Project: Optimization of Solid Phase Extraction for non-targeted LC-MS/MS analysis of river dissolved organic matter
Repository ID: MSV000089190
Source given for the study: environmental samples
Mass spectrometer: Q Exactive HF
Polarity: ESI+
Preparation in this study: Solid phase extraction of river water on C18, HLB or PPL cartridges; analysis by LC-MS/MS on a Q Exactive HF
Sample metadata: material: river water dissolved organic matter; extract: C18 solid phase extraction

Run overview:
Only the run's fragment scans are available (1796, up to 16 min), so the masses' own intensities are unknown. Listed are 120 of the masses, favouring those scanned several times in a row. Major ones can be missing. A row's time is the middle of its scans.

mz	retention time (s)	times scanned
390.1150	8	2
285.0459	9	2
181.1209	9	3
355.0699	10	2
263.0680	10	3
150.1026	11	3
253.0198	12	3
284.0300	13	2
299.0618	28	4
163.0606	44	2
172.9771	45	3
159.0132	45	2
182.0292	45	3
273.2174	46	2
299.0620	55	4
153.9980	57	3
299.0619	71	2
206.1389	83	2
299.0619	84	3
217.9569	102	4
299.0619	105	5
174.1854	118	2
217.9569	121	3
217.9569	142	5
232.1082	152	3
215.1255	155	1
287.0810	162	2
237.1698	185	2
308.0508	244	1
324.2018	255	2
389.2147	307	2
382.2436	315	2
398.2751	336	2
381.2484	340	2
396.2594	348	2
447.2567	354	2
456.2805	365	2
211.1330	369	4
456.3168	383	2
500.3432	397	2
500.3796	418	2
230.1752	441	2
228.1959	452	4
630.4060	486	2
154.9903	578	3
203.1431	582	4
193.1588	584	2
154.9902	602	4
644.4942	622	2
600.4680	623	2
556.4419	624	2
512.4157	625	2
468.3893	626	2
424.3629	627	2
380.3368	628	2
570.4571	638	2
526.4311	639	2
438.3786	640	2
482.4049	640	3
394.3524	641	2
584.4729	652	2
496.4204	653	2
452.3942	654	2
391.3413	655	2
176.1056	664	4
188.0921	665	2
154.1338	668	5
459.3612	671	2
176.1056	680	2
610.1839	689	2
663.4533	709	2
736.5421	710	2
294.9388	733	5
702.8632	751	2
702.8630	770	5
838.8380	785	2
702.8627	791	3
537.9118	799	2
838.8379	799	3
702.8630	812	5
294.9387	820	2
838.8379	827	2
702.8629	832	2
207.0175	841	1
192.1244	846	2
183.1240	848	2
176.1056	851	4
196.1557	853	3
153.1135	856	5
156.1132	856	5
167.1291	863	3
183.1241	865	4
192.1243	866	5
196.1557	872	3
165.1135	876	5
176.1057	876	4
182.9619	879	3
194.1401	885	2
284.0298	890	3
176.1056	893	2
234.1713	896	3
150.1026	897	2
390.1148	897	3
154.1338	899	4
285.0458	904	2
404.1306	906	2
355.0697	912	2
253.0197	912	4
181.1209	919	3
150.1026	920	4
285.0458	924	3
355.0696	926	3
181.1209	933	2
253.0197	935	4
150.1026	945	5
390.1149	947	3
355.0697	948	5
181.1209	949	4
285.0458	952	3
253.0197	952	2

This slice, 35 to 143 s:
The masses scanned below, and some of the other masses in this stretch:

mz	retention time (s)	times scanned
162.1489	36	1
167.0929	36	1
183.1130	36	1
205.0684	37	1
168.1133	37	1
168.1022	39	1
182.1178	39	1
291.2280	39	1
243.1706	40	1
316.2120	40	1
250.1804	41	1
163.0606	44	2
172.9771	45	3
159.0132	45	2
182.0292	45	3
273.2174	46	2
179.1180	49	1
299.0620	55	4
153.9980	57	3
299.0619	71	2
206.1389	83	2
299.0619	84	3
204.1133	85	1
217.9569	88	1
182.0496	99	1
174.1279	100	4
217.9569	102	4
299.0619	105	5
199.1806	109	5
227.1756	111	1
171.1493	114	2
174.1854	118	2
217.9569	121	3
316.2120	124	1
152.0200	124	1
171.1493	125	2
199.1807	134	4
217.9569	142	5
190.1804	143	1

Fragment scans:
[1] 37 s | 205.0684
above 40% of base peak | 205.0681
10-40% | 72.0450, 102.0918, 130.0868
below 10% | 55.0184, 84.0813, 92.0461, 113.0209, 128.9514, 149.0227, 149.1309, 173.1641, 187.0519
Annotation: By mass alone: 84.0813 C5H10N+, 72.0450 C3H6NO+, 55.0184 C3H3O+. Commonly read as 84.0813 (lysine or pipecolate immonium), though other structures fit.

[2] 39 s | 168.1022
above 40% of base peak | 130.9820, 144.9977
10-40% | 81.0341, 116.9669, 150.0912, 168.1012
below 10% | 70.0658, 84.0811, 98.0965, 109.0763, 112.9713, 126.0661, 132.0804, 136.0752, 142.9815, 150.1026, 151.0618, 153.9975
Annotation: Ion C9H14NO2+, likely [M+H]+ of C9H13NO2; structure open. Much of the strong signal is not assigned to this ion.

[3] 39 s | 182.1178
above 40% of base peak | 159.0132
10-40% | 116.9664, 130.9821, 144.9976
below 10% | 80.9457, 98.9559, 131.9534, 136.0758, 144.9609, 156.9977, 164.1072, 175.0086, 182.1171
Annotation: Best ion formula, uncertain: C10H16NO2+. Another ion of the same compound would help confirm this. Much of the strong signal is not assigned to this ion.

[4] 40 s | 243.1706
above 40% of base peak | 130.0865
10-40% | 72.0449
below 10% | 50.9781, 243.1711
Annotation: Best ion formula, uncertain: C12H23N2O3+. A better scan would help confirm this.
Peaks:
  243.1711 C12H23N2O3+ (precursor)
  130.0865 C6H12NO2+
  72.0449 C3H6NO+

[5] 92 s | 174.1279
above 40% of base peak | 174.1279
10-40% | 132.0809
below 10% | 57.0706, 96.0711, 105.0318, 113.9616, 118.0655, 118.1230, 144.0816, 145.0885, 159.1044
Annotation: Likely 2,2,4-Trimethyl-1,2-dihydroquinoline, CC1=CC(C)(C)Nc2ccccc21 or a close isomer (C12H15N, [M+H]+).
Peaks:
  174.1279 C12H16N+ (precursor)
  159.1044 C11H13N+•
  145.0885 C10H11N+•
  144.0816 C10H10N+
  132.0809 C9H10N+
  118.0655 C8H8N+
  57.0706 C4H9+
Structure candidates for C12H15N [M+H]+, most likely first:
  2,2,4-Trimethyl-1,2-dihydroquinoline, CC1=CC(C)(C)Nc2ccccc21: 0.45
  something else: 0.55

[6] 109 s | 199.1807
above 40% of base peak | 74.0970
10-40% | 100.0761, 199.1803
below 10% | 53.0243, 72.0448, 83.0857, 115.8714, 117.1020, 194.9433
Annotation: Ion C11H23N2O+, likely [M+H]+ of C11H22N2O; structure open. Class: Organic carbonic acids and derivatives.
Peaks:
  199.1803 C11H23N2O+ (precursor)
  100.0761 C5H10NO+
  83.0857 C6H11+
  74.0970 C4H12N+
  72.0448 C3H6NO+
Structure candidates for C11H22N2O [M+H]+, most likely first:
  3-cyclohexyl-1,1-diethylurea, CCN(CC)C(=O)NC1CCCCC1: 0.20
  something else: 0.80

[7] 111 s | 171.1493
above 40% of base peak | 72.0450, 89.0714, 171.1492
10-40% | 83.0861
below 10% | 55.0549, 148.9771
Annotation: Ion C9H19N2O+, likely [M+H]+ of C9H18N2O; structure open.
Peaks:
  171.1492 C9H19N2O+ (precursor)
  89.0714 C3H9N2O+
  83.0861 C6H11+
  72.0450 C3H6NO+
  55.0549 C4H7+
Structure candidates for C9H18N2O [M+H]+, most likely first:
  3-Cyclohexyl-1,1-dimethylurea, CN(C)C(=O)NC1CCCCC1: 0.24
  something else: 0.76

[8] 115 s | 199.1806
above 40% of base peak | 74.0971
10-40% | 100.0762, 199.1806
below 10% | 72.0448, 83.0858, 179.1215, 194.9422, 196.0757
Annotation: Ion C11H23N2O+, likely [M+H]+ of C11H22N2O; structure open. Class: Organic carbonic acids and derivatives.
Peaks:
  199.1806 C11H23N2O+ (precursor)
  100.0762 C5H10NO+
  83.0858 C6H11+
  74.0971 C4H12N+
  72.0448 C3H6NO+
Structure candidates for C11H22N2O [M+H]+, most likely first:
  3-cyclohexyl-1,1-diethylurea, CCN(CC)C(=O)NC1CCCCC1: 0.20
  something else: 0.80

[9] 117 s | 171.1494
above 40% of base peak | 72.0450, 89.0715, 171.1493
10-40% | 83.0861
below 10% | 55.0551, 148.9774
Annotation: Ion C9H19N2O+, likely [M+H]+ of C9H18N2O; structure open.
Peaks:
  171.1493 C9H19N2O+ (precursor)
  89.0715 C3H9N2O+
  83.0861 C6H11+
  72.0450 C3H6NO+
  55.0551 C4H7+
Structure candidates for C9H18N2O [M+H]+, most likely first:
  3-Cyclohexyl-1,1-dimethylurea, CN(C)C(=O)NC1CCCCC1: 0.24
  something else: 0.76

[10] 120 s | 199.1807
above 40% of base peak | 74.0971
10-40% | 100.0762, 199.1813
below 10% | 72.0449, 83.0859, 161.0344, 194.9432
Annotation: Ion C11H23N2O+, likely [M+H]+ of C11H22N2O; structure open. Class: Organic carbonic acids and derivatives.
Peaks:
  199.1813 C11H23N2O+ (precursor)
  100.0762 C5H10NO+
  83.0859 C6H11+
  74.0971 C4H12N+
  72.0449 C3H6NO+
Structure candidates for C11H22N2O [M+H]+, most likely first:
  3-cyclohexyl-1,1-diethylurea, CCN(CC)C(=O)NC1CCCCC1: 0.20
  something else: 0.80

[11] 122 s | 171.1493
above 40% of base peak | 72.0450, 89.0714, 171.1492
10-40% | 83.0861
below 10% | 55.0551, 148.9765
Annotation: Ion C9H19N2O+, likely [M+H]+ of C9H18N2O; structure open.
Peaks:
  171.1492 C9H19N2O+ (precursor)
  89.0714 C3H9N2O+
  83.0861 C6H11+
  72.0450 C3H6NO+
  55.0551 C4H7+
Structure candidates for C9H18N2O [M+H]+, most likely first:
  3-Cyclohexyl-1,1-dimethylurea, CN(C)C(=O)NC1CCCCC1: 0.24
  something else: 0.76

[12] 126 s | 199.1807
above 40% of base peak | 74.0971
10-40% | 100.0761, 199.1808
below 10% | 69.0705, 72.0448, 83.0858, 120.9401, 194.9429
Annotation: Ion C11H23N2O+, likely [M+H]+ of C11H22N2O; structure open. Class: Organic carbonic acids and derivatives.
Peaks:
  199.1808 C11H23N2O+ (precursor)
  100.0761 C5H10NO+
  83.0858 C6H11+
  74.0971 C4H12N+
  72.0448 C3H6NO+
Structure candidates for C11H22N2O [M+H]+, most likely first:
  3-cyclohexyl-1,1-diethylurea, CCN(CC)C(=O)NC1CCCCC1: 0.20
  something else: 0.80

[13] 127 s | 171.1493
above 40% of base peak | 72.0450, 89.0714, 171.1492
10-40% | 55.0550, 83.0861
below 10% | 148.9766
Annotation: Ion C9H19N2O+, likely [M+H]+ of C9H18N2O; structure open.
Peaks:
  171.1492 C9H19N2O+ (precursor)
  89.0714 C3H9N2O+
  83.0861 C6H11+
  72.0450 C3H6NO+
  55.0550 C4H7+
Structure candidates for C9H18N2O [M+H]+, most likely first:
  3-Cyclohexyl-1,1-dimethylurea, CN(C)C(=O)NC1CCCCC1: 0.24
  something else: 0.76

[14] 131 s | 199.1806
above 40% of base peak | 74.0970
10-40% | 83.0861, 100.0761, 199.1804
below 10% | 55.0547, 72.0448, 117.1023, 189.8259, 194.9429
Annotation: Ion C11H23N2O+, likely [M+H]+ of C11H22N2O; structure open. Class: Organic carbonic acids and derivatives.
Peaks:
  199.1804 C11H23N2O+ (precursor)
  100.0761 C5H10NO+
  83.0861 C6H11+
  74.0970 C4H12N+
  72.0448 C3H6NO+
Structure candidates for C11H22N2O [M+H]+, most likely first:
  3-cyclohexyl-1,1-diethylurea, CCN(CC)C(=O)NC1CCCCC1: 0.20
  something else: 0.80

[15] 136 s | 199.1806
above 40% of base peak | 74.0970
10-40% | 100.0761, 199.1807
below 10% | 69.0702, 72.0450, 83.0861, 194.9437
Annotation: Ion C11H23N2O+, likely [M+H]+ of C11H22N2O; structure open. Class: Organic carbonic acids and derivatives.
Peaks:
  199.1807 C11H23N2O+ (precursor)
  100.0761 C5H10NO+
  83.0861 C6H11+
  74.0970 C4H12N+
  72.0450 C3H6NO+
Structure candidates for C11H22N2O [M+H]+, most likely first:
  3-cyclohexyl-1,1-diethylurea, CCN(CC)C(=O)NC1CCCCC1: 0.20
  something else: 0.80

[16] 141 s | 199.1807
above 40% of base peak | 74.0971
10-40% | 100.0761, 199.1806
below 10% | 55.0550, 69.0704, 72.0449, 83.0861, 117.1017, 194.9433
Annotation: Ion C11H23N2O+, likely [M+H]+ of C11H22N2O; structure open. Class: Organic carbonic acids and derivatives.
Peaks:
  199.1806 C11H23N2O+ (precursor)
  100.0761 C5H10NO+
  83.0861 C6H11+
  74.0971 C4H12N+
  72.0449 C3H6NO+
Structure candidates for C11H22N2O [M+H]+, most likely first:
  3-cyclohexyl-1,1-diethylurea, CCN(CC)C(=O)NC1CCCCC1: 0.20
  something else: 0.80

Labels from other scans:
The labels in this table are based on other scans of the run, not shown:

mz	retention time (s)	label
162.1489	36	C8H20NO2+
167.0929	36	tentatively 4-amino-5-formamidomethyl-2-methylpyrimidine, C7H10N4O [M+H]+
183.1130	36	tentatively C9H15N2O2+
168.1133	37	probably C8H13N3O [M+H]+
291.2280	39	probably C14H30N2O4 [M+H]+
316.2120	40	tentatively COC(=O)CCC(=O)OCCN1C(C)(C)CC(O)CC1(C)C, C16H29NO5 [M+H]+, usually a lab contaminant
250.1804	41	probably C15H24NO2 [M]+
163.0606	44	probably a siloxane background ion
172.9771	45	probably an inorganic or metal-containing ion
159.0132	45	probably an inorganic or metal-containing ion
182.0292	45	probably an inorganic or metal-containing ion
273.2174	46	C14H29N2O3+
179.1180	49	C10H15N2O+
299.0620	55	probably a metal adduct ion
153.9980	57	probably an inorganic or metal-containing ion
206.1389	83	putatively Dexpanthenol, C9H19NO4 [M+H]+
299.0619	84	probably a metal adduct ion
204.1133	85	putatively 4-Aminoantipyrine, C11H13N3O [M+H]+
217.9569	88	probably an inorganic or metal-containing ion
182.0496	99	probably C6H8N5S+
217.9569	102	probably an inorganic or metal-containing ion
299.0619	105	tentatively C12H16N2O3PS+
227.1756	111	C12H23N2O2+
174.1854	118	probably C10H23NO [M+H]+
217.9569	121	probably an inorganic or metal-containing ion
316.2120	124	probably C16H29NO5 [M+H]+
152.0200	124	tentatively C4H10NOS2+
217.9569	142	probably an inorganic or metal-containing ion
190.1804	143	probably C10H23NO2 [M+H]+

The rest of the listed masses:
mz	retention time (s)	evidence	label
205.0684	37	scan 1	unknown
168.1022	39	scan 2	probably C9H13NO2 [M+H]+ (the spectrum may be mixed)
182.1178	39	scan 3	tentatively C10H16NO2+ (the spectrum may be mixed)
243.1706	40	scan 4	tentatively C12H23N2O3+
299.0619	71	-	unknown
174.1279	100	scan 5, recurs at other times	likely 2,2,4-Trimethyl-1,2-dihydroquinoline or an isomer, C12H15N [M+H]+, usually a lab contaminant (perhaps background, or a peak's tail)
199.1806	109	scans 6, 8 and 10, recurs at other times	probably C11H22N2O [M+H]+ (perhaps background, or a peak's tail)
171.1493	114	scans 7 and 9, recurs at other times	probably C9H18N2O [M+H]+ (perhaps background, or a peak's tail)
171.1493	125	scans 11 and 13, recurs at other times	probably C9H18N2O [M+H]+ (perhaps background, or a peak's tail)
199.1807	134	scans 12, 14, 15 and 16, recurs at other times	probably C11H22N2O [M+H]+ (perhaps background, or a peak's tail)